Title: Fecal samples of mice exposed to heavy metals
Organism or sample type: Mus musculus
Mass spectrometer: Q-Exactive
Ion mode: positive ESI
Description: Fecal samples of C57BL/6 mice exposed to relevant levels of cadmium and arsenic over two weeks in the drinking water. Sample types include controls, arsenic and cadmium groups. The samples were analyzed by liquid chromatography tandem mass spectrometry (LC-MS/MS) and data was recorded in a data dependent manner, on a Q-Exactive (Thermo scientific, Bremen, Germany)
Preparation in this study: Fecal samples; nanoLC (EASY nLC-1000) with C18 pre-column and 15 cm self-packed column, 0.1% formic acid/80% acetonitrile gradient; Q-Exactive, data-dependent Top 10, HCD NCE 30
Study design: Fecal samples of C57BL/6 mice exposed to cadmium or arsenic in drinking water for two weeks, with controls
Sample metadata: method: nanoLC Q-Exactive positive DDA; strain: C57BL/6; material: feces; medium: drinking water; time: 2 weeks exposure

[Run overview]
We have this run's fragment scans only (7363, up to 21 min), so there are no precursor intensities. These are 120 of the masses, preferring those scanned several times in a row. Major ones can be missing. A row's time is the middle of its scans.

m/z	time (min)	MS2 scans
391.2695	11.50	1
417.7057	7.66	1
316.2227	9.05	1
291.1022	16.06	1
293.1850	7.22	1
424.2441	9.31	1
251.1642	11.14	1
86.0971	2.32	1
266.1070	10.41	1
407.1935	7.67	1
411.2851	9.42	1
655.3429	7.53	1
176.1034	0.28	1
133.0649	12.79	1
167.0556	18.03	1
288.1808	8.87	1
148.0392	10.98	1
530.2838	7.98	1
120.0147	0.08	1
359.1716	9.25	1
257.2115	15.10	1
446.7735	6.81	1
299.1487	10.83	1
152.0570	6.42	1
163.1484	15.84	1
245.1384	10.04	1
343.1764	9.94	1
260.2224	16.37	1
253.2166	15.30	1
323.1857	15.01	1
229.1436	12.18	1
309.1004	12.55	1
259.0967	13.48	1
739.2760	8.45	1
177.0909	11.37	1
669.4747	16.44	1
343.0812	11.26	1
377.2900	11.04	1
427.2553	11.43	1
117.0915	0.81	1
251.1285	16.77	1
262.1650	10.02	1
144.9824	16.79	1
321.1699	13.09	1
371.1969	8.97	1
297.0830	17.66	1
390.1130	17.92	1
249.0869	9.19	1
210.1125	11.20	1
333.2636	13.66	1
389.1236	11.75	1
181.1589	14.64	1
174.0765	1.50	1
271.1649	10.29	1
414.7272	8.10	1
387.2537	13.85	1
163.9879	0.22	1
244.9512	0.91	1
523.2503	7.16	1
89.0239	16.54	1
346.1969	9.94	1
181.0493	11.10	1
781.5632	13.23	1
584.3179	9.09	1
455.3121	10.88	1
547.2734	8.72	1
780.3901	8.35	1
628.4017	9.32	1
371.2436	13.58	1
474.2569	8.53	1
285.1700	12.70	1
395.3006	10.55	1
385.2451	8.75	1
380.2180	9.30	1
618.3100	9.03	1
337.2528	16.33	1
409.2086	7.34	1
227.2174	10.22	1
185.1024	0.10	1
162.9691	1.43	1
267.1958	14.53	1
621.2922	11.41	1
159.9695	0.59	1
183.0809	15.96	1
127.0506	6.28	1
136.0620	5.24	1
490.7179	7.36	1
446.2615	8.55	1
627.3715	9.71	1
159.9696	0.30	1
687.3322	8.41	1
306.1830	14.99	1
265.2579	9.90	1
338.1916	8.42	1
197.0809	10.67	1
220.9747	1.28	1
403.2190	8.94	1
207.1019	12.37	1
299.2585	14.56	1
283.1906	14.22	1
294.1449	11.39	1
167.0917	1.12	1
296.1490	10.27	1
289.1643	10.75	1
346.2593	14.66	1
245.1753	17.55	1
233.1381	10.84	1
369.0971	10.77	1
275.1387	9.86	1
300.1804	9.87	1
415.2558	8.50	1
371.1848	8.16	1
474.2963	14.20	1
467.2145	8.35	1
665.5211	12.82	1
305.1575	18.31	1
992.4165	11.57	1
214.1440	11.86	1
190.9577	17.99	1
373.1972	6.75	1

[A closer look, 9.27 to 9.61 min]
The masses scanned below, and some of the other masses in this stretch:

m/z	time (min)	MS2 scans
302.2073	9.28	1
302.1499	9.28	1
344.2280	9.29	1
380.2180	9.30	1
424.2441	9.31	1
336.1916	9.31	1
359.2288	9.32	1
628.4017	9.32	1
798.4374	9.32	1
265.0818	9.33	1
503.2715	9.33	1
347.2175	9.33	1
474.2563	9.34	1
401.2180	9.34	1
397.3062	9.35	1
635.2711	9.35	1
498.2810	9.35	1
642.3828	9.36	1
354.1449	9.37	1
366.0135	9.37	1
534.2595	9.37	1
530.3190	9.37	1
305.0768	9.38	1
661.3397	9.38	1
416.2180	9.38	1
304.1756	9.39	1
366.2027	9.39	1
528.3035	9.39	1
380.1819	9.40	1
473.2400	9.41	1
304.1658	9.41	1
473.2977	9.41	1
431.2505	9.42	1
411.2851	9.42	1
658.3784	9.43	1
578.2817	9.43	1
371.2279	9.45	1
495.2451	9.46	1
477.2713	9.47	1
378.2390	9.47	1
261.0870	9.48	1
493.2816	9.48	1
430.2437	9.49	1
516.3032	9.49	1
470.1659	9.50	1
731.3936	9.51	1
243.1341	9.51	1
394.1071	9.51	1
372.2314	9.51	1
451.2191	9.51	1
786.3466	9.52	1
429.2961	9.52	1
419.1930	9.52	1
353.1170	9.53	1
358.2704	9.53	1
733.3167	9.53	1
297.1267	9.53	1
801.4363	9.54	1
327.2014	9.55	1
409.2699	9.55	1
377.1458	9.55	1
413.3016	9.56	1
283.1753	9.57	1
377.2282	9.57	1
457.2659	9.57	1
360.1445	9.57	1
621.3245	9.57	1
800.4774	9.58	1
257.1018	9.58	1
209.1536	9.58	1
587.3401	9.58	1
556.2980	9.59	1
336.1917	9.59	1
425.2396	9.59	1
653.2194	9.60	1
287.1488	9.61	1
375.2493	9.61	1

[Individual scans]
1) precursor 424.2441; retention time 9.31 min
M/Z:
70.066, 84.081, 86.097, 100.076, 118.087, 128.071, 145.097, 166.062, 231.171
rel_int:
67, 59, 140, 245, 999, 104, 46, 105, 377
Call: C21H34N3O6+; most likely C21H33N3O6 as [M+H]+. No structure assigned. Class: Carboxylic acids and derivatives.
Fragment ions: 70.066 = C4H8N+; 84.081 = C5H10N+; 86.097 = C5H12N+; 100.076 = C5H10NO+; 118.087 = C5H12NO2+; 128.071 = C6H10NO2+; 145.097 = C6H13N2O2+; 166.062 = C7H8N3O2+; 231.171 = C11H23N2O3+

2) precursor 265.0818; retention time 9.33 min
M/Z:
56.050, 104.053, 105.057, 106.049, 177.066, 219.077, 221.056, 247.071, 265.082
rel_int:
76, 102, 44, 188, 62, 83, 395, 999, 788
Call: C12H13N2O5+; most likely C12H12N2O5 as [M+H]+. No structure assigned.
Chance of each structure for C12H12N2O5 [M+H]+: temodox, Cc1c(C(=O)OCCO)[n+]([O-])c2ccccc2[n+]1[O-] 34%; other 66%
Fragment ions: 56.050 = C3H6N+; 177.066 = C9H9N2O2+ (C3H4O3 lost); 219.077 = C11H11N2O3+ (CH2O2 lost); 221.056 = C10H9N2O4+ (C2H4O lost); 247.071 = C12H11N2O4+ (H2O lost); 265.082 = precursor

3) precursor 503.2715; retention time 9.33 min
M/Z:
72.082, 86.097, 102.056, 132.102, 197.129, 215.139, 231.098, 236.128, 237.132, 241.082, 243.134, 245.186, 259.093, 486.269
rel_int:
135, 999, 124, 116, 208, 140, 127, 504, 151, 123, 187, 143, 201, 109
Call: Tentative composition C22H39N4O9+.
Chance of each structure for C22H38N4O9 [M+H]+: CC(C)CC(N)C(=O)NC(CCC(=O)O)C(=O)NC(CCC(=O)O)C(=O)NC(CC(C)C)C(=O)O 19%; CCC(C)C(NC(=O)C(CCC(=O)O)NC(=O)C(CCC(=O)O)NC(=O)C(N)CC(C)C)C(=O)O (in silico) 3%; other 78%
Fragment ions: 72.082 = C4H10N+; 86.097 = C5H12N+; 102.056 = C4H8NO2+; 132.102 = C6H14NO2+; 197.129 = C10H17N2O2+; 215.139 = C10H19N2O3+; 231.098 = C9H15N2O5+; 236.128 = C13H18NO3+; 241.082 = C10H13N2O5+; 243.134 = C11H19N2O4+; 245.186 = C12H25N2O3+; 259.093 = C10H15N2O6+; 486.269 = C22H38N4O8+•

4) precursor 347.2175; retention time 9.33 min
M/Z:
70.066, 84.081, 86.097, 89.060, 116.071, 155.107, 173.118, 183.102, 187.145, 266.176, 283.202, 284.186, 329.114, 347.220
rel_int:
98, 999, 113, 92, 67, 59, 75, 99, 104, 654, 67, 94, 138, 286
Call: C16H31N2O6+; most likely C16H30N2O6 as [M+H]+. No structure assigned.
Fragment ions: 70.066 = C4H8N+; 84.081 = C5H10N+; 86.097 = C5H12N+; 89.060 = C4H9O2+; 116.071 = C5H10NO2+; 155.107 = C9H15O2+; 173.118 = C9H17O3+; 183.102 = C10H15O3+; 187.145 = C9H19N2O2+; 266.176 = C15H24NO3+; 283.202 = C15H27N2O3+ (CH2O2 + H2O lost); 284.186 = C15H26NO4+ (CH5NO2 lost); 347.220 = precursor

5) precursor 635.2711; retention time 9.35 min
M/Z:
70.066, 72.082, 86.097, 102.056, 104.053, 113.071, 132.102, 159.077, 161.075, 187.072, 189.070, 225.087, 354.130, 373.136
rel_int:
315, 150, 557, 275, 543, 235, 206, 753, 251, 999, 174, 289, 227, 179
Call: C25H43N6O11S+; most likely C25H42N6O11S as [M+H]+. No structure assigned.
Fragment ions: 70.066 = C4H8N+; 72.082 = C4H10N+; 86.097 = C5H12N+; 102.056 = C4H8NO2+; 104.053 = C4H10NS+; 113.071 = C5H9N2O+; 132.102 = C6H14NO2+; 159.077 = C6H11N2O3+; 161.075 = C6H13N2OS+; 187.072 = C7H11N2O4+; 225.087 = C10H13N2O4+; 354.130 = C15H20N3O7+; 373.136 = C14H21N4O8+

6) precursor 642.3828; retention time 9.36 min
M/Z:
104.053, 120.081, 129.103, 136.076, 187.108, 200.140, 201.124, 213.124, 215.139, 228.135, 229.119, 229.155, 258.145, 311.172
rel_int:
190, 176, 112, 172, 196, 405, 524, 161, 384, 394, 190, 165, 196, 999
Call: Tentative composition C29H52N7O9+. The call may need more than this one scan.
Fragment ions: 120.081 = C8H10N+; 129.103 = C6H13N2O+; 136.076 = C8H10NO+; 187.108 = C8H15N2O3+; 200.140 = C9H18N3O2+; 201.124 = C9H17N2O3+; 213.124 = C10H17N2O3+; 215.139 = C10H19N2O3+; 228.135 = C10H18N3O3+; 229.119 = C10H17N2O4+; 258.145 = C11H20N3O4+

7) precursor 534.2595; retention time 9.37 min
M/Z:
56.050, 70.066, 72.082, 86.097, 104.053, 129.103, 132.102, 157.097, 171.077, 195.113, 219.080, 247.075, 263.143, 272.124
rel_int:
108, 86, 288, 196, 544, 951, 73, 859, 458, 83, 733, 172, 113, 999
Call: C22H40N5O8S+; most likely C22H39N5O8S as [M+H]+. No structure assigned. Class: Carboxylic acids and derivatives.
Fragment ions: 56.050 = C3H6N+; 70.066 = C4H8N+; 72.082 = C4H10N+; 86.097 = C5H12N+; 104.053 = C4H10NS+; 129.103 = C6H13N2O+; 132.102 = C6H14NO2+; 157.097 = C7H13N2O2+; 171.077 = C7H11N2O3+; 195.113 = C10H15N2O2+; 272.124 = C11H18N3O5+

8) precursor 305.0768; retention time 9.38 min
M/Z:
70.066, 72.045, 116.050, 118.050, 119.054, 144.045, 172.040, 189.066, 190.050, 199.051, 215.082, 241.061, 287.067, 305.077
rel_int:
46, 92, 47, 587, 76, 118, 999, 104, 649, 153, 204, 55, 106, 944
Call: C14H13N2O6+; most likely C14H12N2O6 as [M+H]+. No structure assigned. Class: Carboxylic acids and derivatives.
Chance of each structure for C14H12N2O6 [M+H]+: 2-(2-oxo-1,2-dihydroquinoline-4-carboxamido)succinic acid, O=C(O)CC(NC(=O)c1cc(O)nc2ccccc12)C(=O)O 17%; other 83%
Fragment ions: 70.066 = C4H8N+; 72.045 = C3H6NO+; 116.050 = C8H6N+; 118.050 = C4H8NO3+; 144.045 = C9H6NO+; 172.040 = C10H6NO2+; 189.066 = C10H9N2O2+; 190.050 = C10H8NO3+; 199.051 = C11H7N2O2+; 215.082 = C12H11N2O2+ (C2H2O4 lost); 241.061 = C13H9N2O3+ (CH2O2 + H2O lost); 287.067 = C14H11N2O5+ (H2O lost); 305.077 = precursor

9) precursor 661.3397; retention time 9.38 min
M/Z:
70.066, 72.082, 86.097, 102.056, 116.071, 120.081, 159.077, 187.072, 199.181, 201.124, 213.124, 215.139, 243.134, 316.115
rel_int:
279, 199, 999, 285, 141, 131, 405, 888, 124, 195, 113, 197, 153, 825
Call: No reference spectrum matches. No confident formula. Fragments with one fitting formula: 159.077 C6H11N2O3+, 120.081 C8H10N+, 116.071 C5H10NO2+, 102.056 C4H8NO2+, 86.097 C5H12N+, 72.082 C4H10N+, 70.066 C4H8N+.

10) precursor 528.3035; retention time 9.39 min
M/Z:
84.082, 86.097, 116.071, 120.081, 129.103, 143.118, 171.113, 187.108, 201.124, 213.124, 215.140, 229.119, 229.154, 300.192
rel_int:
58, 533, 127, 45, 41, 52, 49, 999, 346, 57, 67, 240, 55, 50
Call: C24H42N5O8+; most likely C24H41N5O8 as [M+H]+. No structure assigned. Class: Polypeptides.
Fragment ions: 84.082 = C5H10N+; 86.097 = C5H12N+; 116.071 = C5H10NO2+; 120.081 = C8H10N+; 129.103 = C6H13N2O+; 143.118 = C7H15N2O+; 171.113 = C8H15N2O2+; 187.108 = C8H15N2O3+; 201.124 = C9H17N2O3+; 213.124 = C10H17N2O3+; 215.140 = C10H19N2O3+; 229.119 = C10H17N2O4+; 300.192 = C14H26N3O4+

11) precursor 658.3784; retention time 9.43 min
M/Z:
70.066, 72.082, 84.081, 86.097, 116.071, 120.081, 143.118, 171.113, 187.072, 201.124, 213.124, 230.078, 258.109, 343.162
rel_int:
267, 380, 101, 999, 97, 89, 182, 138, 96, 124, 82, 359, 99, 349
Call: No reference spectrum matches. No confident formula. Fragments with one fitting formula: 120.081 C8H10N+, 116.071 C5H10NO2+, 86.097 C5H12N+, 84.081 C5H10N+, 72.082 C4H10N+, 70.066 C4H8N+.

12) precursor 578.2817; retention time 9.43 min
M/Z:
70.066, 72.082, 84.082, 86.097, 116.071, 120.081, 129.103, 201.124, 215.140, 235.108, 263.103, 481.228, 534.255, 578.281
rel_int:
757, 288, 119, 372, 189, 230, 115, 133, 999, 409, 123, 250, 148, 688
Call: C25H41N5NaO9+; most likely C25H41N5O9 as [M+Na]+. No structure assigned. Class: Polypeptides.
Fragment ions: 70.066 = C4H8N+; 72.082 = C4H10N+; 84.082 = C5H10N+; 86.097 = C5H12N+; 116.071 = C5H10NO2+; 120.081 = C8H10N+; 129.103 = C6H13N2O+; 201.124 = C9H17N2O3+; 215.140 = C10H19N2O3+; 235.108 = C12H15N2O3+; 263.103 = C13H15N2O4+; 481.228 = C20H34N4NaO8+ (C5H7NO lost); 534.255 = C23H37N5NaO8+ (C2H4O lost); 578.281 = precursor

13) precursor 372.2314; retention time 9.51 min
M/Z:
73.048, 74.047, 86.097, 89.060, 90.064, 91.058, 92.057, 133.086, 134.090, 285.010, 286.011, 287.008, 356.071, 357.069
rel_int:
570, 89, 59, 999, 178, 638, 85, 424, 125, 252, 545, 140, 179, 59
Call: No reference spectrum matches. No confident formula. Fragments with one fitting formula: 89.060 C4H9O2+, 86.097 C5H12N+.

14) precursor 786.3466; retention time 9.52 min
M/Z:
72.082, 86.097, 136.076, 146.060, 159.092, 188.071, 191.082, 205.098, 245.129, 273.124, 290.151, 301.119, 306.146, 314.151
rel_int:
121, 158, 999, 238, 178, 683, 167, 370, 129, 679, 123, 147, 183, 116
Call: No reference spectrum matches. No confident formula. Fragments with one fitting formula: 159.092 C10H11N2+, 86.097 C5H12N+, 72.082 C4H10N+.

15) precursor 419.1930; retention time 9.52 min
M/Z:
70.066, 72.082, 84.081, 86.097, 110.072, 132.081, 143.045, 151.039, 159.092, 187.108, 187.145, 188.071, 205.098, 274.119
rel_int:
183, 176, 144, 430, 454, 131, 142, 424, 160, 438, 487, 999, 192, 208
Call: [M+H]+ of C20H26N4O6; a weak lead is CC(C)C(N)C(=O)NC(Cc1c[nH]c2ccccc12)C(=O)NC(CC(=O)O)C(=O)O or something close to it.
Fragment ions: 70.066 = C4H8N+; 72.082 = C4H10N+; 84.081 = C5H10N+; 86.097 = C5H12N+; 110.072 = C5H8N3+; 132.081 = C9H10N+; 143.045 = C5H7N2O3+; 151.039 = C8H7O3+; 159.092 = C10H11N2+; 187.108 = C8H15N2O3+; 187.145 = C9H19N2O2+; 188.071 = C11H10NO2+; 205.098 = C11H13N2O2+; 274.119 = C14H16N3O3+

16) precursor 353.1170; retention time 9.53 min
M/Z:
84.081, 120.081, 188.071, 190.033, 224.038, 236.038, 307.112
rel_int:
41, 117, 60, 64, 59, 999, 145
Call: Tentative composition C16H21N2O5S+.
Chance of each structure for C16H20N2O5S [M+H]+: Benzylpenicilloic acid, CC1(C)SC(C(NC(=O)Cc2ccccc2)C(=O)O)NC1C(=O)O 17%; other 83%
Fragment ions: 84.081 = C5H10N+; 120.081 = C8H10N+; 188.071 = C11H10NO2+; 190.033 = C10H8NOS+; 224.038 = C10H10NO3S+; 236.038 = C11H10NO3S+; 307.112 = C15H19N2O3S+ (CH2O2 lost)

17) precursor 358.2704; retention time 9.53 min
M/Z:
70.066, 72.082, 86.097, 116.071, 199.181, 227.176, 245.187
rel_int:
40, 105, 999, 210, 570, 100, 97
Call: C18H36N3O4+; most likely C18H35N3O4 as [M+H]+. No structure assigned.
Chance of each structure for C18H35N3O4 [M+H]+: Leu-leu-leu, CC(C)CC(N)C(=O)NC(CC(C)C)C(=O)NC(CC(C)C)C(=O)O 15%; Ile-Ile-Ile, CCC(C)C(N)C(=O)NC(C(=O)NC(C(=O)O)C(C)CC)C(C)CC 4%; other 81%
Fragment ions: 70.066 = C4H8N+; 72.082 = C4H10N+; 86.097 = C5H12N+; 116.071 = C5H10NO2+; 199.181 = C11H23N2O+; 227.176 = C12H23N2O2+; 245.187 = C12H25N2O3+

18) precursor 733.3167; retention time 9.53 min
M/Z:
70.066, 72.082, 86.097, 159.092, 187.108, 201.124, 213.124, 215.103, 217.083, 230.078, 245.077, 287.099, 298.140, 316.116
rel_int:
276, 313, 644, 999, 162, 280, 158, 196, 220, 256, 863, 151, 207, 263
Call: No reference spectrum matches. No confident formula. Fragments with one fitting formula: 159.092 C10H11N2+, 86.097 C5H12N+, 72.082 C4H10N+, 70.066 C4H8N+.

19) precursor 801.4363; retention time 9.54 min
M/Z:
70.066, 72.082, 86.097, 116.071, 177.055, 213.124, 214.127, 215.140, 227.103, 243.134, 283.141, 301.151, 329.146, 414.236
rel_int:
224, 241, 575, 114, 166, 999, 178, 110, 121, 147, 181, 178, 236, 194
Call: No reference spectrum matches. No confident formula. Fragments with one fitting formula: 116.071 C5H10NO2+, 86.097 C5H12N+, 72.082 C4H10N+, 70.066 C4H8N+.

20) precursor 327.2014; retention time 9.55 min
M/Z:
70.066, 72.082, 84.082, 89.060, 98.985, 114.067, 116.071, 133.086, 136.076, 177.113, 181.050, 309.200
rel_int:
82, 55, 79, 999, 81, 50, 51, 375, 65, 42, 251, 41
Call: heptaethylene glycol, OCCOCCOCCOCCOCCOCCOCCO; C14H30O8, [M+H]+. No standard was run. A better scan would help confirm this.
Chance of each structure for C14H30O8 [M+H]+: heptaethylene glycol, OCCOCCOCCOCCOCCOCCOCCO 93%; other 7%
Fragment ions: 89.060 = C4H9O2+; 133.086 = C6H13O3+; 177.113 = C8H17O4+

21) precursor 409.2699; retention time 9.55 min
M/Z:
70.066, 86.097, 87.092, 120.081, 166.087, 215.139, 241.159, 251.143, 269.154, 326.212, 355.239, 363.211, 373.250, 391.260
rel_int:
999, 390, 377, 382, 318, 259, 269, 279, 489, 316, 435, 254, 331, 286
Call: C22H37N2O5+; most likely C22H36N2O5 as [M+H]+. No structure assigned. A better scan would help confirm this.
Fragment ions: 70.066 = C4H8N+; 86.097 = C5H12N+; 87.092 = C4H11N2+; 120.081 = C8H10N+; 166.087 = C9H12NO2+; 215.139 = C10H19N2O3+; 326.212 = C21H28NO2+; 355.239 = C22H31N2O2+ (3 H2O lost); 373.250 = C22H33N2O3+ (2 H2O lost); 391.260 = C22H35N2O4+ (H2O lost)

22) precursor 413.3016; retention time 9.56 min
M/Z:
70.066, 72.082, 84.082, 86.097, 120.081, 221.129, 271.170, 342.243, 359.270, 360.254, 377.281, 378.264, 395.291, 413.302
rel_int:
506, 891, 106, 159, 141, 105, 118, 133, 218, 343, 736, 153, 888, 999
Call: C22H41N2O5+; most likely C22H40N2O5 as [M+H]+. No structure assigned.
Fragment ions: 70.066 = C4H8N+; 72.082 = C4H10N+; 84.082 = C5H10N+; 86.097 = C5H12N+; 120.081 = C8H10N+; 221.129 = C12H17N2O2+; 342.243 = C22H32NO2+; 359.270 = C22H35N2O2+ (3 H2O lost); 360.254 = C22H34NO3+ (2 H2O + NH3 lost); 377.281 = C22H37N2O3+ (2 H2O lost); 378.264 = C22H36NO4+ (H2O + NH3 lost); 395.291 = C22H39N2O4+ (H2O lost); 413.302 = precursor

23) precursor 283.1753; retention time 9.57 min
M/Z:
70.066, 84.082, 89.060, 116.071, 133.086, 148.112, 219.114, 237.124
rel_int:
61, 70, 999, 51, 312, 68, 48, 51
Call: [M+H]+ of C12H26O7; best candidate, uncertain: Hexaethylene glycol, OCCOCCOCCOCCOCCOCCO. A better scan would help confirm this.
Chance of each structure for C12H26O7 [M+H]+: Hexaethylene glycol, OCCOCCOCCOCCOCCOCCO 67%; other 33%
Fragment ions: 89.060 = C4H9O2+; 133.086 = C6H13O3+

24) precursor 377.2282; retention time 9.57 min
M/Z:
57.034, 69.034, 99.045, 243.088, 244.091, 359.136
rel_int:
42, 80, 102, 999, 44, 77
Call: Tentative composition C17H33N2O7+. A better scan would help confirm this. Some main peaks are unassigned, so the spectrum may be mixed.

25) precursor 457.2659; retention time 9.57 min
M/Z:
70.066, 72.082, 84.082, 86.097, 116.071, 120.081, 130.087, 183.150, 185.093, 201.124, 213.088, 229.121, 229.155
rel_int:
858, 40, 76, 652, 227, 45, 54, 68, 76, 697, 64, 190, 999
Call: Appears at about the same time as scan 22, and together they fit one molecule, C22H40N2O5, as [M+H]+ there and [M+2Na-H]+ here. Going by this scan only: Ion formula C21H37N4O7+; adduct and structure open. Class: Polypeptides.
Fragment ions: 70.066 = C4H8N+; 72.082 = C4H10N+; 84.082 = C5H10N+; 86.097 = C5H12N+; 116.071 = C5H10NO2+; 120.081 = C8H10N+; 130.087 = C6H12NO2+; 183.150 = C10H19N2O+; 185.093 = C8H13N2O3+; 201.124 = C9H17N2O3+; 213.088 = C9H13N2O4+; 229.155 = C11H21N2O3+

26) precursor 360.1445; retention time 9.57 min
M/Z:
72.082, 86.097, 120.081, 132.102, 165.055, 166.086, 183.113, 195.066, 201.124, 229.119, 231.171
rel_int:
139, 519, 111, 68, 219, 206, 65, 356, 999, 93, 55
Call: C19H22NO6+; most likely C19H21NO6 as [M+H]+. No structure assigned. A better scan would help confirm this.
Fragment ions: 72.082 = C4H10N+; 86.097 = C5H12N+; 120.081 = C8H10N+; 132.102 = C6H14NO2+; 165.055 = C9H9O3+; 166.086 = C9H12NO2+; 195.066 = C10H11O4+

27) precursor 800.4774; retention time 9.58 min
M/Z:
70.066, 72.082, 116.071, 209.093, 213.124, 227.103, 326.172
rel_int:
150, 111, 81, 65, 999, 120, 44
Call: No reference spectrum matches. No confident formula. Fragments with one fitting formula: 116.071 C5H10NO2+, 72.082 C4H10N+, 70.066 C4H8N+.

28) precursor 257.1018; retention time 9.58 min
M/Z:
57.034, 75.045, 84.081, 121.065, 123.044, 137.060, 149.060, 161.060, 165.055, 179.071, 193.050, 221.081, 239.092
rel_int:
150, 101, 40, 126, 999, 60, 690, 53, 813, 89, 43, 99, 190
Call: C12H17O6+; most likely C12H16O6 as [M+H]+. No structure assigned.
Fragment ions: 57.034 = C3H5O+; 75.045 = C3H7O2+; 121.065 = C8H9O+; 123.044 = C7H7O2+; 137.060 = C8H9O2+; 149.060 = C9H9O2+; 161.060 = C10H9O2+; 165.055 = C9H9O3+ (C3H8O3 lost); 179.071 = C10H11O3+ (C2H6O3 lost); 193.050 = C10H9O4+; 221.081 = C12H13O4+ (2 H2O lost); 239.092 = C12H15O5+ (H2O lost)

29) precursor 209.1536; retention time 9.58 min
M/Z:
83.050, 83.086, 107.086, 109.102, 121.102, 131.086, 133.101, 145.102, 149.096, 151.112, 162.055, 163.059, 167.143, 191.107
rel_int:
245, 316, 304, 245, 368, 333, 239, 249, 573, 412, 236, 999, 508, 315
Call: Ion formula C13H21O2+; adduct and structure open.
Fragment ions: 83.050 = C5H7O+; 83.086 = C6H11+; 107.086 = C8H11+; 109.102 = C8H13+; 121.102 = C9H13+ (C4H8O2 lost); 131.086 = C10H11+; 133.101 = C10H13+ (C3H8O2 lost); 145.102 = C11H13+; 149.096 = C10H13O+ (C3H8O lost); 151.112 = C10H15O+ (C3H6O lost); 167.143 = C11H19O+ (C2H2O lost)

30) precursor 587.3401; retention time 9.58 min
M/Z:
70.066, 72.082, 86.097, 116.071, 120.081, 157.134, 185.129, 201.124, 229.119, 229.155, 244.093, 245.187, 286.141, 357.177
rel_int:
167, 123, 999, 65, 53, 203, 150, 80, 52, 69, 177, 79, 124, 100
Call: C26H47N6O9+; most likely C26H46N6O9 as [M+H]+. No structure assigned.
Fragment ions: 70.066 = C4H8N+; 72.082 = C4H10N+; 86.097 = C5H12N+; 116.071 = C5H10NO2+; 120.081 = C8H10N+; 157.134 = C8H17N2O+; 185.129 = C9H17N2O2+; 201.124 = C9H17N2O3+; 229.119 = C10H17N2O4+; 229.155 = C11H21N2O3+; 244.093 = C9H14N3O5+; 245.187 = C12H25N2O3+; 286.141 = C12H20N3O5+; 357.177 = C15H25N4O6+

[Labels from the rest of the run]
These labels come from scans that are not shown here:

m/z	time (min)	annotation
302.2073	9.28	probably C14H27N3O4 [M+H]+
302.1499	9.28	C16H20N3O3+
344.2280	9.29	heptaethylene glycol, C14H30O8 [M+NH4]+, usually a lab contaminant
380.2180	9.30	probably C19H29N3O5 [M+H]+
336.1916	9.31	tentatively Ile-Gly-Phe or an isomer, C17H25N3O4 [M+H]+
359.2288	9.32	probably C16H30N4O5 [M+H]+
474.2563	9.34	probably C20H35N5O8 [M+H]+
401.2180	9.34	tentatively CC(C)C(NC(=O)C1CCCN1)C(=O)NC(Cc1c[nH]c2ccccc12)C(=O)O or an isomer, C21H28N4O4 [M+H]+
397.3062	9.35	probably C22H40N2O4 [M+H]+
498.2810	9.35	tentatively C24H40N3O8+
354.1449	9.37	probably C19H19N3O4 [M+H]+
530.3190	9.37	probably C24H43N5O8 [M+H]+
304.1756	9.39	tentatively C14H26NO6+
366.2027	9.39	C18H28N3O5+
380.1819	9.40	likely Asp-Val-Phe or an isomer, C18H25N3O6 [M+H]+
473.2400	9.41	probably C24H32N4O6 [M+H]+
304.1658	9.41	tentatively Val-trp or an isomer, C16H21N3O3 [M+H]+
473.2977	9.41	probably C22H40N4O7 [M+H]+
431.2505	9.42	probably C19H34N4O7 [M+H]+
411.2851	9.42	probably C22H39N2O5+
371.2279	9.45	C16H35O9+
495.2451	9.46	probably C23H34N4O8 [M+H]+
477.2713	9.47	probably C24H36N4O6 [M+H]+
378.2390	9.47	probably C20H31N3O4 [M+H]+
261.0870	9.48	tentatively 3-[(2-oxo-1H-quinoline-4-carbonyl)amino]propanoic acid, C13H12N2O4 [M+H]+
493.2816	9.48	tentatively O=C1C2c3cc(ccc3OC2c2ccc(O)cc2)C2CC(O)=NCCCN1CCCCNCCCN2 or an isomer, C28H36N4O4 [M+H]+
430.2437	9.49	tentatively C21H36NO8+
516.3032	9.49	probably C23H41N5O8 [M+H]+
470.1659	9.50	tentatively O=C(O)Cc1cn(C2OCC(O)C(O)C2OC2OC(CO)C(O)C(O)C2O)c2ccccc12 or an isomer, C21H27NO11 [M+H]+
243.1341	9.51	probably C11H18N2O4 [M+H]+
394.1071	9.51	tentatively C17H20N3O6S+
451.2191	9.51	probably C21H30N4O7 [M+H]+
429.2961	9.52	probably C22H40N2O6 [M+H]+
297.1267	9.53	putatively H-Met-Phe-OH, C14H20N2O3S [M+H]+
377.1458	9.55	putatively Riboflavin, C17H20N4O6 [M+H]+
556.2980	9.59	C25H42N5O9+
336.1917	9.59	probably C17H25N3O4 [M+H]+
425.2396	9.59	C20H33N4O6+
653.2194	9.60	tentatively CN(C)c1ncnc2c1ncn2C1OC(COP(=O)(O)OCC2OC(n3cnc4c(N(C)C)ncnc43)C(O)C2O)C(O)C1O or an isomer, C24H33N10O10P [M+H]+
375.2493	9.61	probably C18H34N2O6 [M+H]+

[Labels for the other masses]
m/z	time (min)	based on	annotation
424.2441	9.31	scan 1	probably C21H33N3O6 [M+H]+
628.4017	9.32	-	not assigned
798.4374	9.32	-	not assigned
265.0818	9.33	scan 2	probably C12H12N2O5 [M+H]+
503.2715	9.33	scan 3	tentatively C22H39N4O9+
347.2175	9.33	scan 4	probably C16H30N2O6 [M+H]+
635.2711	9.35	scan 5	probably C25H42N6O11S [M+H]+
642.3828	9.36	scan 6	tentatively C29H52N7O9+
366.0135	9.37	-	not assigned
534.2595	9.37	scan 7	probably C22H39N5O8S [M+H]+
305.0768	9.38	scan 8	probably C14H12N2O6 [M+H]+
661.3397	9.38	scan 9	not assigned
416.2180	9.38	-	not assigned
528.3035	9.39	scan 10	probably C24H41N5O8 [M+H]+
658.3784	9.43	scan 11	not assigned
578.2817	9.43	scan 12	probably C25H41N5O9 [M+Na]+
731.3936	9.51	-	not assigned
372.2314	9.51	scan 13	not assigned
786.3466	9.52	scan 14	not assigned
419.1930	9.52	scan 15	tentatively CC(C)C(N)C(=O)NC(Cc1c[nH]c2ccccc12)C(=O)NC(CC(=O)O)C(=O)O or an isomer, C20H26N4O6 [M+H]+
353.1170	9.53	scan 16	tentatively C16H21N2O5S+
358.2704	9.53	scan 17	probably C18H35N3O4 [M+H]+
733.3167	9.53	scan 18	not assigned
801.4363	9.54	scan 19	not assigned
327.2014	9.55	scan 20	likely heptaethylene glycol, C14H30O8 [M+H]+, usually a lab contaminant
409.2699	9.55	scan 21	probably C22H36N2O5 [M+H]+
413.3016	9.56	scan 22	probably C22H40N2O5 [M+H]+
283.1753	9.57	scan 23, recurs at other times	tentatively Hexaethylene glycol, C12H26O7 [M+H]+, usually a lab contaminant (perhaps background, or a peak's tail)
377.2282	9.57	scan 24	tentatively C17H33N2O7+ (the spectrum may be mixed)
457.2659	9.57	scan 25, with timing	C21H37N4O7+, though it may just be [M+2Na-H]+ of the molecule that gives 413.3016 (C22H40N2O5)
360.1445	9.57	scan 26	probably C19H21NO6 [M+H]+
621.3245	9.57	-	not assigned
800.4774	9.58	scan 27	not assigned
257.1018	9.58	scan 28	probably C12H16O6 [M+H]+
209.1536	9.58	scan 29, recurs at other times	C13H21O2+ (perhaps background, or a peak's tail)
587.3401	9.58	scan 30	probably C26H46N6O9 [M+H]+
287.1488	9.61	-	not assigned